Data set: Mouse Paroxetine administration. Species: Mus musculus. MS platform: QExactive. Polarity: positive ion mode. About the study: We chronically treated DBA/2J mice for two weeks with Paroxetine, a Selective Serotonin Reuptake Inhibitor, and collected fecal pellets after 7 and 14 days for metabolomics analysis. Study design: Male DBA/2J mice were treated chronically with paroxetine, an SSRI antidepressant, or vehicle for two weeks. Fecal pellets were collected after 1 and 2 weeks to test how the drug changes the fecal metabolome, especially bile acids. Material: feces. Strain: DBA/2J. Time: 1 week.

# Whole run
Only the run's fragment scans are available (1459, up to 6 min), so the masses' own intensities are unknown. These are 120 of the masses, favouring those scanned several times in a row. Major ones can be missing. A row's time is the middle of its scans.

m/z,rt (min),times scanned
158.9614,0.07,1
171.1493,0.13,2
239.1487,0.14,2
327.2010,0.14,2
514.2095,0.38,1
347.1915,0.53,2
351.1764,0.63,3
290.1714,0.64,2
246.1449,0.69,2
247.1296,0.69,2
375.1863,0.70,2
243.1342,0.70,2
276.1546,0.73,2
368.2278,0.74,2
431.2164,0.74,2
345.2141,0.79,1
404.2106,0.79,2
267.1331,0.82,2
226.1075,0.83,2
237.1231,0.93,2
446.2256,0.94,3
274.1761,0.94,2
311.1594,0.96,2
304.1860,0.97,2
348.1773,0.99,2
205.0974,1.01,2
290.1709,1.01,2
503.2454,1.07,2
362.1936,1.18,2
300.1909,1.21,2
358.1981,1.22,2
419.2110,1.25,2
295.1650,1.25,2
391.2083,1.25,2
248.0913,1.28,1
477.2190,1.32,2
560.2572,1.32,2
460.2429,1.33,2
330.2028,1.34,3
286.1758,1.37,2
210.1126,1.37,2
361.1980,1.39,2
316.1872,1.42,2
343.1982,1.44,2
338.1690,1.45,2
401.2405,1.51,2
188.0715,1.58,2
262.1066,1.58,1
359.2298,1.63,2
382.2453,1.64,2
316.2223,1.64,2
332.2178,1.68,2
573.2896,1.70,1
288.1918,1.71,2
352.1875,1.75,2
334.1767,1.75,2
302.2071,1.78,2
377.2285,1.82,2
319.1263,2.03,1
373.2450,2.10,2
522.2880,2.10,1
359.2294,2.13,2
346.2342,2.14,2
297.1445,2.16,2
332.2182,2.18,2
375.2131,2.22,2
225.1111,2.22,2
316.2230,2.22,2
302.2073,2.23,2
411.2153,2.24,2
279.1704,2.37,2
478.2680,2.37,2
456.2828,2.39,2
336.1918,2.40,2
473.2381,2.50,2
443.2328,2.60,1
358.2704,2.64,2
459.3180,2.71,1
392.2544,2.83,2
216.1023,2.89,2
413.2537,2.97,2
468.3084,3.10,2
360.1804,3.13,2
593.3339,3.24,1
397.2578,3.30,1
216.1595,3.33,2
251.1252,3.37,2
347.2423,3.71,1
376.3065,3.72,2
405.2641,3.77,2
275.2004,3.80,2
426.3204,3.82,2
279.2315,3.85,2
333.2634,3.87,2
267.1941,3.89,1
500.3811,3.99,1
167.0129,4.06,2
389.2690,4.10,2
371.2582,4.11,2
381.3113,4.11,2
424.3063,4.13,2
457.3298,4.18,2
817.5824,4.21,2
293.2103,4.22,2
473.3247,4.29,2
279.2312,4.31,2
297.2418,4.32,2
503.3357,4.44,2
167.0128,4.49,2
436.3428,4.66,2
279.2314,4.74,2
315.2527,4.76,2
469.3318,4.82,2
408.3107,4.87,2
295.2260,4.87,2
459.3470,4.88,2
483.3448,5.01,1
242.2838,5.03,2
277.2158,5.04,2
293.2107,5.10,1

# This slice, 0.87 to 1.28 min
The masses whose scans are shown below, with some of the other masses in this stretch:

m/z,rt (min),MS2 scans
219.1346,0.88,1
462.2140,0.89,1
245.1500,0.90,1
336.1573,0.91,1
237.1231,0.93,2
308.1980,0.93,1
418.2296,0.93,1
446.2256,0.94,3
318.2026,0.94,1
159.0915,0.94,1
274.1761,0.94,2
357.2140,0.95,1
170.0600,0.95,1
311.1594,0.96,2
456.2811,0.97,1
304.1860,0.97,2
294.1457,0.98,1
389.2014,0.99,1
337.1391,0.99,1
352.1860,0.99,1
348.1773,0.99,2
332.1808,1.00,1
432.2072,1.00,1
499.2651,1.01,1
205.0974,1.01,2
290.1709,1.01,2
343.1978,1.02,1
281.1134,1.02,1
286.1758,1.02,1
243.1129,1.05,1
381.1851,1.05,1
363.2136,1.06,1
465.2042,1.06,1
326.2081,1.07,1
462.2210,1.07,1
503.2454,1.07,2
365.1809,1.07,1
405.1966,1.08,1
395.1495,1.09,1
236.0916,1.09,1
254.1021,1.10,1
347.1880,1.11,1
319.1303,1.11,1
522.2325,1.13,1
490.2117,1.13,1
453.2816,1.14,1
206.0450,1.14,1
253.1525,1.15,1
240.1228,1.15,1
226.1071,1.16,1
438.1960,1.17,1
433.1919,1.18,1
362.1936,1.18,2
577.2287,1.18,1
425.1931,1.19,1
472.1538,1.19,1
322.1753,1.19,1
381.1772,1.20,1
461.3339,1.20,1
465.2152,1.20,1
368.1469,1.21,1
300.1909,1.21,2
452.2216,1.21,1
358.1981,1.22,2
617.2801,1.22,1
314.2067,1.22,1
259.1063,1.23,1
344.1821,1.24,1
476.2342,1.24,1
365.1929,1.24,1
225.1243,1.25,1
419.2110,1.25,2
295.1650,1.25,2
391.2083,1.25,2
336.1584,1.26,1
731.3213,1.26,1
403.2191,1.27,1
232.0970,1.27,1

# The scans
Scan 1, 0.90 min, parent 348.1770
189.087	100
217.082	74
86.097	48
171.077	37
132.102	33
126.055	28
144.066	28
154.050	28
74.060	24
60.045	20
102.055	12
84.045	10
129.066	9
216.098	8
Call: C14H26N3O7+; most likely C14H25N3O7 as [M+H]+. No structure assigned. This scan alone may not settle the call.
Fragment ions:
- 60.045 C2H6NO+
- 74.060 C3H8NO+
- 84.045 C4H6NO+
- 86.097 C5H12N+
- 102.055 C4H8NO2+
- 126.055 C6H8NO2+
- 129.066 C5H9N2O2+
- 132.102 C6H14NO2+
- 144.066 C6H10NO3+
- 154.050 C7H8NO3+
- 171.077 C7H11N2O3+
- 189.087 C7H13N2O4+
- 216.098 C8H14N3O4+
- 217.082 C8H13N2O5+
Ranked candidates for C14H25N3O7 [M+H]+:
- 0.08 Asp-Thr-Leu, CC(C)CC(NC(=O)C(NC(=O)C(N)CC(=O)O)C(C)O)C(=O)O
- 0.07 Asp-Thr-Ile, CCC(C)C(NC(=O)C(NC(=O)C(N)CC(=O)O)C(C)O)C(=O)O
- 0.85 something else

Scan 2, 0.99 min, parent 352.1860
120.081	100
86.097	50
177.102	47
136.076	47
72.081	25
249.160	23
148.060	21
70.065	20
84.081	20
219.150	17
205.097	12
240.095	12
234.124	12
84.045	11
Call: C17H26N3O5+; most likely C17H25N3O5 as [M+H]+. No structure assigned.
Fragment ions:
- 70.065 C4H8N+
- 72.081 C4H10N+
- 84.045 C4H6NO+
- 84.081 C5H10N+
- 86.097 C5H12N+
- 120.081 C8H10N+
- 136.076 C8H10NO+
- 148.060 C5H10NO4+
- 177.102 C10H13N2O+
- 205.097 C11H13N2O2+
- 219.150 C13H19N2O+
- 234.124 C12H16N3O2+
- 249.160 C14H21N2O2+

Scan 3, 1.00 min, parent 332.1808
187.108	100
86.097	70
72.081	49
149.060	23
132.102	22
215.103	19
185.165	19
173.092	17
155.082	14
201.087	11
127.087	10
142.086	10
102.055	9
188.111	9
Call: C14H26N3O6+; most likely C14H25N3O6 as [M+H]+. No structure assigned.
Fragment ions:
- 72.081 C4H10N+
- 86.097 C5H12N+
- 102.055 C4H8NO2+
- 127.087 C6H11N2O+
- 132.102 C6H14NO2+
- 142.086 C7H12NO2+
- 149.060 C9H9O2+
- 155.082 C7H11N2O2+
- 173.092 C7H13N2O3+
- 185.165 C10H21N2O+
- 187.108 C8H15N2O3+
- 201.087 C8H13N2O4+
- 215.103 C9H15N2O4+

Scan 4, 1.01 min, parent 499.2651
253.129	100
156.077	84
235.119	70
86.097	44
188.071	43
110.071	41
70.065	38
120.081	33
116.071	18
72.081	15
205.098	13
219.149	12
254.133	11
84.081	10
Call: C25H35N6O5+; most likely C25H34N6O5 as [M+H]+. No structure assigned.
Fragment ions:
- 70.065 C4H8N+
- 72.081 C4H10N+
- 84.081 C5H10N+
- 86.097 C5H12N+
- 110.071 C5H8N3+
- 116.071 C5H10NO2+
- 120.081 C8H10N+
- 156.077 C6H10N3O2+
- 188.071 C11H10NO2+
- 205.098 C11H13N2O2+
- 219.149 C13H19N2O+
- 235.119 C11H15N4O2+
- 253.129 C11H17N4O3+
Ranked candidates for C25H34N6O5 [M+H]+:
- 0.08 CC(C)C(NC(=O)C(N)Cc1ccccc1)C(=O)N1CCCC1C(=O)NC(Cc1cnc[nH]1)C(=O)O (in silico)
- 0.08 CC(C)C(N)C(=O)NC(Cc1ccccc1)C(=O)N1CCCC1C(=O)NC(Cc1cnc[nH]1)C(=O)O (in silico)
- 0.84 something else

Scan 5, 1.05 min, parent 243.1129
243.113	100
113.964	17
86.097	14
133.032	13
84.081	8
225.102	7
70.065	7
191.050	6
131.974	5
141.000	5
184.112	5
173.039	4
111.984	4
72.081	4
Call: Neutral losses: H2O to 225.102. Small ions: 86.097 C5H12N+, 84.081 C5H10N+, 72.081 C4H10N+, 70.065 C4H8N+.

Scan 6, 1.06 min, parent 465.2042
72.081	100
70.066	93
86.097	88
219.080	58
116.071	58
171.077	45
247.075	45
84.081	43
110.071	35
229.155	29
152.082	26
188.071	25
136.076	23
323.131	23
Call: C18H33N4O8S+; most likely C18H32N4O8S as [M+H]+. No structure assigned.
Fragment ions:
- 70.066 C4H8N+
- 72.081 C4H10N+
- 84.081 C5H10N+
- 86.097 C5H12N+
- 110.071 C5H8N3+
- 116.071 C5H10NO2+
- 136.076 C8H10NO+
- 152.082 C7H10N3O+
- 171.077 C7H11N2O3+
- 188.071 C11H10NO2+
- 229.155 C11H21N2O3+
Ranked candidates for C18H32N4O8S [M+H]+:
- 0.15 CSCCC(NC(=O)C(N)CC(=O)O)C(=O)NC(C(=O)NC(C(=O)O)C(C)O)C(C)C (in silico)
- 0.85 something else

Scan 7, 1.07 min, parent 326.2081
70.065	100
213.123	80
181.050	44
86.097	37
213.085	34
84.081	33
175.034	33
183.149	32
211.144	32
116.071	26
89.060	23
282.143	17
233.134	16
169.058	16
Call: C16H28N3O4+; most likely C16H27N3O4 as [M+H]+. No structure assigned.
Fragment ions:
- 70.065 C4H8N+
- 84.081 C5H10N+
- 86.097 C5H12N+
- 116.071 C5H10NO2+
- 181.050 C9H9O4+
- 183.149 C10H19N2O+
- 211.144 C11H19N2O2+
- 213.123 C10H17N2O3+
Ranked candidates for C16H27N3O4 [M+H]+:
- 0.28 Ile-Pro-Pro, CCC(C)C(N)C(=O)N1CCCC1C(=O)N1CCCC1C(=O)O
- 0.15 Leu-Pro-Pro, CC(C)CC(N)C(=O)N1CCCC1C(=O)N1CCCC1C(=O)O
- 0.57 something else

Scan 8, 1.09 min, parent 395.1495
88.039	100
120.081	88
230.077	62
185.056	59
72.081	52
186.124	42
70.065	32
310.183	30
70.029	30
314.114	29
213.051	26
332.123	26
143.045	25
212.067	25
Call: Small ions: 143.045 C5H7N2O3+, 120.081 C8H10N+, 88.039 C3H6NO2+, 72.081 C4H10N+, 70.065 C4H8N+, 70.029 C3H4NO+.

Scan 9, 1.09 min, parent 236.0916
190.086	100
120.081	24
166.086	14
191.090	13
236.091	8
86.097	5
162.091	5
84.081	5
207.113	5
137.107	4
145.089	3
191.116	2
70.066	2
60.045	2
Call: C12H14NO4+; most likely C12H13NO4 as [M+H]+. No structure assigned.
Fragment ions:
- 84.081 C5H10N+
- 120.081 C8H10N+
- 162.091 C10H12NO+
- 166.086 C9H12NO2+
- 190.086 C11H12NO2+
- 236.091 precursor

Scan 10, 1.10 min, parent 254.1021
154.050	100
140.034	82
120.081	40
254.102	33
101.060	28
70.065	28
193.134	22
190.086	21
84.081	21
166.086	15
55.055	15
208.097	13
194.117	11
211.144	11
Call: C12H16NO5+; most likely C12H15NO5 as [M+H]+. No structure assigned.
Fragment ions:
- 55.055 C4H7+
- 70.065 C4H8N+
- 84.081 C5H10N+
- 101.060 C5H9O2+
- 120.081 C8H10N+
- 140.034 C6H6NO3+
- 154.050 C7H8NO3+
- 166.086 C9H12NO2+
- 190.086 C11H12NO2+
- 208.097 C11H14NO3+
- 254.102 precursor

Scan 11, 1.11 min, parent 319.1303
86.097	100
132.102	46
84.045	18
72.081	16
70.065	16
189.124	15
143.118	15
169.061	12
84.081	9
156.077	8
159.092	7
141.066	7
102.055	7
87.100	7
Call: Small ions: 169.061 C7H9N2O3+, 159.092 C10H11N2+, 141.066 C6H9N2O2+, 102.055 C4H8NO2+, 86.097 C5H12N+, 84.081 C5H10N+, 84.045 C4H6NO+, 72.081 C4H10N+, 70.065 C4H8N+.

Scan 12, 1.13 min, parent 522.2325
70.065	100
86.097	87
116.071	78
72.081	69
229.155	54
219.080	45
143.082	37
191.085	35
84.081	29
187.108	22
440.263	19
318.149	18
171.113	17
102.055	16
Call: Small ions: 116.071 C5H10NO2+, 102.055 C4H8NO2+, 86.097 C5H12N+, 84.081 C5H10N+, 72.081 C4H10N+, 70.065 C4H8N+.

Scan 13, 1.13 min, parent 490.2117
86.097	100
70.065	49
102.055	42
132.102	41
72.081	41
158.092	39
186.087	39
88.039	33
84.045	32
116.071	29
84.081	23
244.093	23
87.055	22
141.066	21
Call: Tentative composition C19H32N5O10+.
Fragment ions:
- 70.065 C4H8N+
- 72.081 C4H10N+
- 84.045 C4H6NO+
- 84.081 C5H10N+
- 86.097 C5H12N+
- 87.055 C3H7N2O+
- 88.039 C3H6NO2+
- 102.055 C4H8NO2+
- 116.071 C5H10NO2+
- 132.102 C6H14NO2+
- 141.066 C6H9N2O2+
- 158.092 C6H12N3O2+
- 186.087 C7H12N3O3+
- 244.093 C9H14N3O5+

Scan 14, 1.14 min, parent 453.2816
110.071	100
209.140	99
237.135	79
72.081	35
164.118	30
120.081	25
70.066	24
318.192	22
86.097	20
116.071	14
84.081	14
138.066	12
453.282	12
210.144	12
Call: C21H37N6O5+; most likely C21H36N6O5 as [M+H]+. No structure assigned.
Fragment ions:
- 70.066 C4H8N+
- 72.081 C4H10N+
- 84.081 C5H10N+
- 86.097 C5H12N+
- 110.071 C5H8N3+
- 116.071 C5H10NO2+
- 120.081 C8H10N+
- 138.066 C6H8N3O+
- 164.118 C9H14N3+
- 209.140 C10H17N4O+
- 237.135 C11H17N4O2+
- 318.192 C16H24N5O2+
- 453.282 precursor
Ranked candidates for C21H36N6O5 [M+H]+:
- 0.16 CC(C)C(NC(=O)C(NC(=O)C(NC(=O)C(N)Cc1cnc[nH]1)C(C)C)C(C)C)C(=O)O (in silico)
- 0.84 something else

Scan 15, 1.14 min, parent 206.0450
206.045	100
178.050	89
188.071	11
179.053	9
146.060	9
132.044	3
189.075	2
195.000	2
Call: Likely xanthurenic acid, O=C(O)c1cc(O)c2cccc(O)c2n1 (C10H7NO4, [M+H]+).
Fragment ions:
- 178.050 C9H8NO3+
- 206.045 precursor
Ranked candidates for C10H7NO4 [M+H]+:
- 0.75 xanthurenic acid, O=C(O)c1cc(O)c2cccc(O)c2n1
- 0.25 something else

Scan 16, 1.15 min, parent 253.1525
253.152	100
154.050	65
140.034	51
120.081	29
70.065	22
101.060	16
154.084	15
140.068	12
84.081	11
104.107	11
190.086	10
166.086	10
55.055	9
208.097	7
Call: C11H22N2NaO3+; most likely C11H22N2O3 as [M+Na]+. No structure assigned. This scan alone may not settle the call.
Fragment ions:
- 55.055 C4H7+
- 70.065 C4H8N+
- 84.081 C5H10N+
- 101.060 C5H9O2+
- 104.107 C5H14NO+
- 120.081 C8H10N+
- 140.068 C5H11NNaO2+
- 154.084 C6H13NNaO2+
- 166.086 C9H12NO2+
- 253.152 precursor

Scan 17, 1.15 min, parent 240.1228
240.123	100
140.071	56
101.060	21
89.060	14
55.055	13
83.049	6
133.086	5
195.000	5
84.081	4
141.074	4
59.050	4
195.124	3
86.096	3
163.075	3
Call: The ion is C12H18NO4+.
Fragment ions:
- 55.055 C4H7+
- 59.050 C3H7O+
- 83.049 C5H7O+
- 84.081 C5H10N+
- 86.096 C5H12N+
- 89.060 C4H9O2+
- 101.060 C5H9O2+
- 133.086 C6H13O3+
- 140.071 C7H10NO2+
- 163.075 C10H11O2+
- 240.123 precursor
Ranked candidates for C12H17NO4 [M+H]+:
- 0.17 CCc1c(O)c(=O)ccn1CCCCC(=O)O (in silico)
- 0.83 something else

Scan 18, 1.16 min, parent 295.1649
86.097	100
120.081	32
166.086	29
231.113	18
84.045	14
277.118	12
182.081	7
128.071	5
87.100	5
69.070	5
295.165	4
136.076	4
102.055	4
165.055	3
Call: Tentatively H-Leu-Tyr-OH, CC(C)CC(N)C(=O)NC(Cc1ccc(O)cc1)C(=O)O or a related isomer (C15H22N2O4, [M+H]+).
Fragment ions:
- 69.070 C5H9+
- 84.045 C4H6NO+
- 86.097 C5H12N+
- 120.081 C8H10N+
- 128.071 C6H10NO2+
- 136.076 C8H10NO+
- 166.086 C9H12NO2+
- 182.081 C9H12NO3+
- 231.113 C13H15N2O2+
- 295.165 precursor

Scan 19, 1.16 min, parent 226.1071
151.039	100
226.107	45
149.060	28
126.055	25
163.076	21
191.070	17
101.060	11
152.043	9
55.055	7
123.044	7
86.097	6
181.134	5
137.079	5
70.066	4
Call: Tentative composition C11H16NO4+.
Fragment ions:
- 55.055 C4H7+
- 70.066 C4H8N+
- 86.097 C5H12N+
- 101.060 C5H9O2+
- 123.044 C7H7O2+
- 126.055 C6H8NO2+
- 149.060 C9H9O2+
- 151.039 C8H7O3+
- 163.076 C10H11O2+
- 191.070 C11H11O3+
- 226.107 precursor

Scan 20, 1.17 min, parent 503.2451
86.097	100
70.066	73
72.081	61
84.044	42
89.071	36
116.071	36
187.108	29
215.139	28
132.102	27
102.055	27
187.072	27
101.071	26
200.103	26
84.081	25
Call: Small ions: 116.071 C5H10NO2+, 102.055 C4H8NO2+, 101.071 C4H9N2O+, 89.071 C3H9N2O+, 86.097 C5H12N+, 84.081 C5H10N+, 84.044 C4H6NO+, 72.081 C4H10N+, 70.066 C4H8N+. Ranked ion formulas (unconfirmed): C19H39N2O13+, score 0.21.

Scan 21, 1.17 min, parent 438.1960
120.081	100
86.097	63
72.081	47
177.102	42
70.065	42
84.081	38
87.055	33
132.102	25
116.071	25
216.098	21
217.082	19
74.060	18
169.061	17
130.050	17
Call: Small ions: 169.061 C7H9N2O3+, 130.050 C5H8NO3+, 120.081 C8H10N+, 116.071 C5H10NO2+, 87.055 C3H7N2O+, 86.097 C5H12N+, 84.081 C5H10N+, 74.060 C3H8NO+, 72.081 C4H10N+, 70.065 C4H8N+.

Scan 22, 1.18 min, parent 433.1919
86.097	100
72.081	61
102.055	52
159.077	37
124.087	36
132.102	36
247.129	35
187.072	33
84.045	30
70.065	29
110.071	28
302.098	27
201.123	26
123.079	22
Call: C17H29N4O9+; most likely C17H28N4O9 as [M+H]+. No structure assigned.
Fragment ions:
- 70.065 C4H8N+
- 72.081 C4H10N+
- 84.045 C4H6NO+
- 86.097 C5H12N+
- 102.055 C4H8NO2+
- 110.071 C5H8N3+
- 123.079 C6H9N3+•
- 124.087 C6H10N3+
- 132.102 C6H14NO2+
- 159.077 C6H11N2O3+
- 187.072 C7H11N2O4+
- 201.123 C9H17N2O3+
- 247.129 C10H19N2O5+
- 302.098 C11H16N3O7+

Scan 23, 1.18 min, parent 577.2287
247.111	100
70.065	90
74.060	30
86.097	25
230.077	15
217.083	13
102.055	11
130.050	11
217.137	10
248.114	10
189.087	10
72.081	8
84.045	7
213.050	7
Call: Small ions: 130.050 C5H8NO3+, 102.055 C4H8NO2+, 86.097 C5H12N+, 84.045 C4H6NO+, 74.060 C3H8NO+, 72.081 C4H10N+, 70.065 C4H8N+.

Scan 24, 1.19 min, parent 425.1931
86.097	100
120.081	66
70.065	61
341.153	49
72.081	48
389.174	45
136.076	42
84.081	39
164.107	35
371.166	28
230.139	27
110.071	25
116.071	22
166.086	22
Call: Neutral losses: 2 H2O to 389.174. Small ions: 136.076 C8H10NO+, 120.081 C8H10N+, 116.071 C5H10NO2+, 86.097 C5H12N+, 84.081 C5H10N+, 72.081 C4H10N+, 70.065 C4H8N+.

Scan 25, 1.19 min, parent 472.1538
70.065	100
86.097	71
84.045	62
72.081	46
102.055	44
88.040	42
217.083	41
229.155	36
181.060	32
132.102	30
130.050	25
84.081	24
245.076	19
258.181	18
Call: Small ions: 132.102 C6H14NO2+, 130.050 C5H8NO3+, 102.055 C4H8NO2+, 88.040 C3H6NO2+, 86.097 C5H12N+, 84.081 C5H10N+, 84.045 C4H6NO+, 72.081 C4H10N+, 70.065 C4H8N+. Ranked ion formulas (unconfirmed): C23H26N3O6S+, score 0.10.

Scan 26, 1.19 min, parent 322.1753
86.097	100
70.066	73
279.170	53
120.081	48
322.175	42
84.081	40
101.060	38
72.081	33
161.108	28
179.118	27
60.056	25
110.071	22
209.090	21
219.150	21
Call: Tentative composition C16H24N3O4+. This scan alone may not settle the call.
Fragment ions:
- 70.066 C4H8N+
- 72.081 C4H10N+
- 84.081 C5H10N+
- 86.097 C5H12N+
- 101.060 C5H9O2+
- 110.071 C5H8N3+
- 120.081 C8H10N+
- 161.108 C10H13N2+
- 179.118 C10H15N2O+
- 219.150 C13H19N2O+
- 279.170 C15H23N2O3+
- 322.175 precursor

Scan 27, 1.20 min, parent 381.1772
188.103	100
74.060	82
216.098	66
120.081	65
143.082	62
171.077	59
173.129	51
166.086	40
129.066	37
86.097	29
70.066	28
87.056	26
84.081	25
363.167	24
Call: [M+H]+ of C17H24N4O6; probably Asn-Thr-Phe, CC(O)C(NC(=O)C(N)CC(N)=O)C(=O)NC(Cc1ccccc1)C(=O)O or a near isomer. Class: Polypeptides.
Fragment ions:
- 70.066 C4H8N+
- 74.060 C3H8NO+
- 84.081 C5H10N+
- 86.097 C5H12N+
- 87.056 C3H7N2O+
- 120.081 C8H10N+
- 129.066 C5H9N2O2+
- 143.082 C6H11N2O2+
- 166.086 C9H12NO2+
- 171.077 C7H11N2O3+
- 173.129 C8H17N2O2+
- 188.103 C7H14N3O3+
- 216.098 C8H14N3O4+
- 363.167 C17H23N4O5+

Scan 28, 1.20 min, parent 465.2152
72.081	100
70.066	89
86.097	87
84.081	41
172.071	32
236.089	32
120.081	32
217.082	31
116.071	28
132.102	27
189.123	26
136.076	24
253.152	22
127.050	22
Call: Small ions: 172.071 C6H10N3O3+, 132.102 C6H14NO2+, 127.050 C5H7N2O2+, 120.081 C8H10N+, 116.071 C5H10NO2+, 86.097 C5H12N+, 84.081 C5H10N+, 72.081 C4H10N+, 70.066 C4H8N+.

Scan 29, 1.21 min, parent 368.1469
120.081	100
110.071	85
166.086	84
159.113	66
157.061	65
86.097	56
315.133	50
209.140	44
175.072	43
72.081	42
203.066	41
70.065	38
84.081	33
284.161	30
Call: Small ions: 157.061 C6H9N2O3+, 120.081 C8H10N+, 86.097 C5H12N+, 84.081 C5H10N+, 72.081 C4H10N+, 70.065 C4H8N+.

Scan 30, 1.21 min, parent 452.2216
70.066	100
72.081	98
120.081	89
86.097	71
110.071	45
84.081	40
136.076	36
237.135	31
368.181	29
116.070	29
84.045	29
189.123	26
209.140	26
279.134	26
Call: Small ions: 120.081 C8H10N+, 116.070 C5H10NO2+, 86.097 C5H12N+, 84.081 C5H10N+, 84.045 C4H6NO+, 72.081 C4H10N+, 70.066 C4H8N+.

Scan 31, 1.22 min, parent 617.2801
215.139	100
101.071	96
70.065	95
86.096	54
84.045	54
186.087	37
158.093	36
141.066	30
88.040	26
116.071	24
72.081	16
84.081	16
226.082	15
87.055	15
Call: C25H41N6O12+; most likely C25H40N6O12 as [M+H]+. No structure assigned. This scan alone may not settle the call.
Fragment ions:
- 70.065 C4H8N+
- 72.081 C4H10N+
- 84.045 C4H6NO+
- 84.081 C5H10N+
- 86.096 C5H12N+
- 87.055 C3H7N2O+
- 88.040 C3H6NO2+
- 101.071 C4H9N2O+
- 116.071 C5H10NO2+
- 141.066 C6H9N2O2+
- 158.093 C6H12N3O2+
- 186.087 C7H12N3O3+
- 215.139 C10H19N2O3+
- 226.082 C9H12N3O4+

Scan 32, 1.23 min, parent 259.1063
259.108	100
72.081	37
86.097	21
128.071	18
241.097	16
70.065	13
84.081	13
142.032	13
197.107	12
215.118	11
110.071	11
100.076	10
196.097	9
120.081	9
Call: Neutral losses: H2O to 241.097, CO2 to 215.118. Ranked ion formulas (unconfirmed): C14H15N2O3+, score 0.71. The first would be C14H14N2O3 as [M+H]+. Under C14H15N2O3+: assigned ions: 241.097 C14H13N2O2+, 215.118 C13H15N2O+, 197.107 C13H13N2+, 128.071 C6H10NO2+, 120.081 C8H10N+, 100.076 C5H10NO+, 84.081 C5H10N+, 72.081 C4H10N+, 70.065 C4H8N+.

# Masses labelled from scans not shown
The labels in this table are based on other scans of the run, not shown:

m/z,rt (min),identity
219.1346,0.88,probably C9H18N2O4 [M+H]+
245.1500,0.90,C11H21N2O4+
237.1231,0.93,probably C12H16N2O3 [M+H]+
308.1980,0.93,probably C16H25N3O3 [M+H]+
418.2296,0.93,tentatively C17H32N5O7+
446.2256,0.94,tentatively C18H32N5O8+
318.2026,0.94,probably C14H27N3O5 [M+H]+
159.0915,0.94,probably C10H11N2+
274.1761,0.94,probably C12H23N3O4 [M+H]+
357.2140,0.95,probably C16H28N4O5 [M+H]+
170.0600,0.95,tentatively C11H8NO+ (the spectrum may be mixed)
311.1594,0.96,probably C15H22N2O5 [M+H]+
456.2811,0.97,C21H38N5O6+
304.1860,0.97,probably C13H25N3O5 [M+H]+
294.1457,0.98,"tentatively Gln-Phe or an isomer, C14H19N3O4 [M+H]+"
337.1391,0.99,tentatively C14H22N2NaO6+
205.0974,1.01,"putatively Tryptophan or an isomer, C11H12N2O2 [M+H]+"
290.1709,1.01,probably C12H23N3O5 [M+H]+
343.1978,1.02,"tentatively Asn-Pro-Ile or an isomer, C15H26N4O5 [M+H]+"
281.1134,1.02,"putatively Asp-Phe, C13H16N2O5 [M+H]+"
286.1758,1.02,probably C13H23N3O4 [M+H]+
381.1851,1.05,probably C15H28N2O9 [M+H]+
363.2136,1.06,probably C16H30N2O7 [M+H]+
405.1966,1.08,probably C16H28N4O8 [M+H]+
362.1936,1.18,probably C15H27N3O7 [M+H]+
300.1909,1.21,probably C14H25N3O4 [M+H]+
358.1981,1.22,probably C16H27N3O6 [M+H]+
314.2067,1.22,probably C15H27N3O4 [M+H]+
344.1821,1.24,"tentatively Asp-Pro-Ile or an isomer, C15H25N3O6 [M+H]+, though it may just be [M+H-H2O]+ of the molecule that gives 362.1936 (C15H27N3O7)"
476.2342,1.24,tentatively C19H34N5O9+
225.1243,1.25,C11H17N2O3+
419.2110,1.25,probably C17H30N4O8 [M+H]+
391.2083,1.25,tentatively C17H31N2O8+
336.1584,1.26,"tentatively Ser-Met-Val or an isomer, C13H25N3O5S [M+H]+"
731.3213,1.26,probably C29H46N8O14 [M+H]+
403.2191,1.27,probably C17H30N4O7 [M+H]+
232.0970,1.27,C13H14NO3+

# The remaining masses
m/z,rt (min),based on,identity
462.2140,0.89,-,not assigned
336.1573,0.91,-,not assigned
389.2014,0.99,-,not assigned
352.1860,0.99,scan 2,probably C17H25N3O5 [M+H]+
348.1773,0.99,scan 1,probably C14H25N3O7 [M+H]+
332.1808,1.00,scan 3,probably C14H25N3O6 [M+H]+
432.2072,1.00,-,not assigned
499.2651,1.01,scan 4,probably C25H34N6O5 [M+H]+
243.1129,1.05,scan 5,not assigned
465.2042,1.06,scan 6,probably C18H32N4O8S [M+H]+
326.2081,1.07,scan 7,probably C16H27N3O4 [M+H]+
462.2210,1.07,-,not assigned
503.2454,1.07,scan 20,not assigned
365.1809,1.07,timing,probably [M+Na]+ of the molecule that gives 343.1978 (tentatively Asn-Pro-Ile or an isomer)
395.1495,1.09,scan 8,not assigned
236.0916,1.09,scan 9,probably C12H13NO4 [M+H]+
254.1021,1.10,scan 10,probably C12H15NO5 [M+H]+
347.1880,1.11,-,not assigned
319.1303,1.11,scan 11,not assigned
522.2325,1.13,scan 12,not assigned
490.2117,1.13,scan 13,tentatively C19H32N5O10+
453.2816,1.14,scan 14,probably C21H36N6O5 [M+H]+
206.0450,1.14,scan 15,"likely xanthurenic acid, C10H7NO4 [M+H]+"
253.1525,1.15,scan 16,probably C11H22N2O3 [M+Na]+
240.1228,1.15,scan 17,C12H18NO4+
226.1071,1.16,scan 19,tentatively C11H16NO4+
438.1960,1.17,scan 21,not assigned
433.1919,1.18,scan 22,probably C17H28N4O9 [M+H]+
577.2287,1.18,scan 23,not assigned
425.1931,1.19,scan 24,not assigned
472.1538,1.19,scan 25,not assigned
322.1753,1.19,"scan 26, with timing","tentatively C16H24N3O4+, though it may just be [M+Na]+ of the molecule that gives 300.1909 (C14H25N3O4)"
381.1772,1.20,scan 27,"likely Asn-Thr-Phe or an isomer, C17H24N4O6 [M+H]+"
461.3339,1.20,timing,probably [2M+H]+ of the molecule that gives 253.1525 (C11H22N2O3)
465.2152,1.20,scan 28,not assigned
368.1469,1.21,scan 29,not assigned
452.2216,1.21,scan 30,not assigned
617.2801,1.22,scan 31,probably C25H40N6O12 [M+H]+
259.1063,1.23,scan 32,not assigned
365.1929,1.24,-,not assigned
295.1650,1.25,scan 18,"tentatively H-Leu-Tyr-OH or an isomer, C15H22N2O4 [M+H]+"

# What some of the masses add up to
- At 1.02 min, 2 masses probably come from one molecule, tentatively Asn-Pro-Ile or an isomer (C15H26N4O5): 343.1978 [M+H]+ and 365.1809 [M+Na]+.
- At 1.15 min, 2 masses probably come from one molecule, C11H22N2O3: 253.1525 [M+Na]+ and 461.3339 [2M+H]+.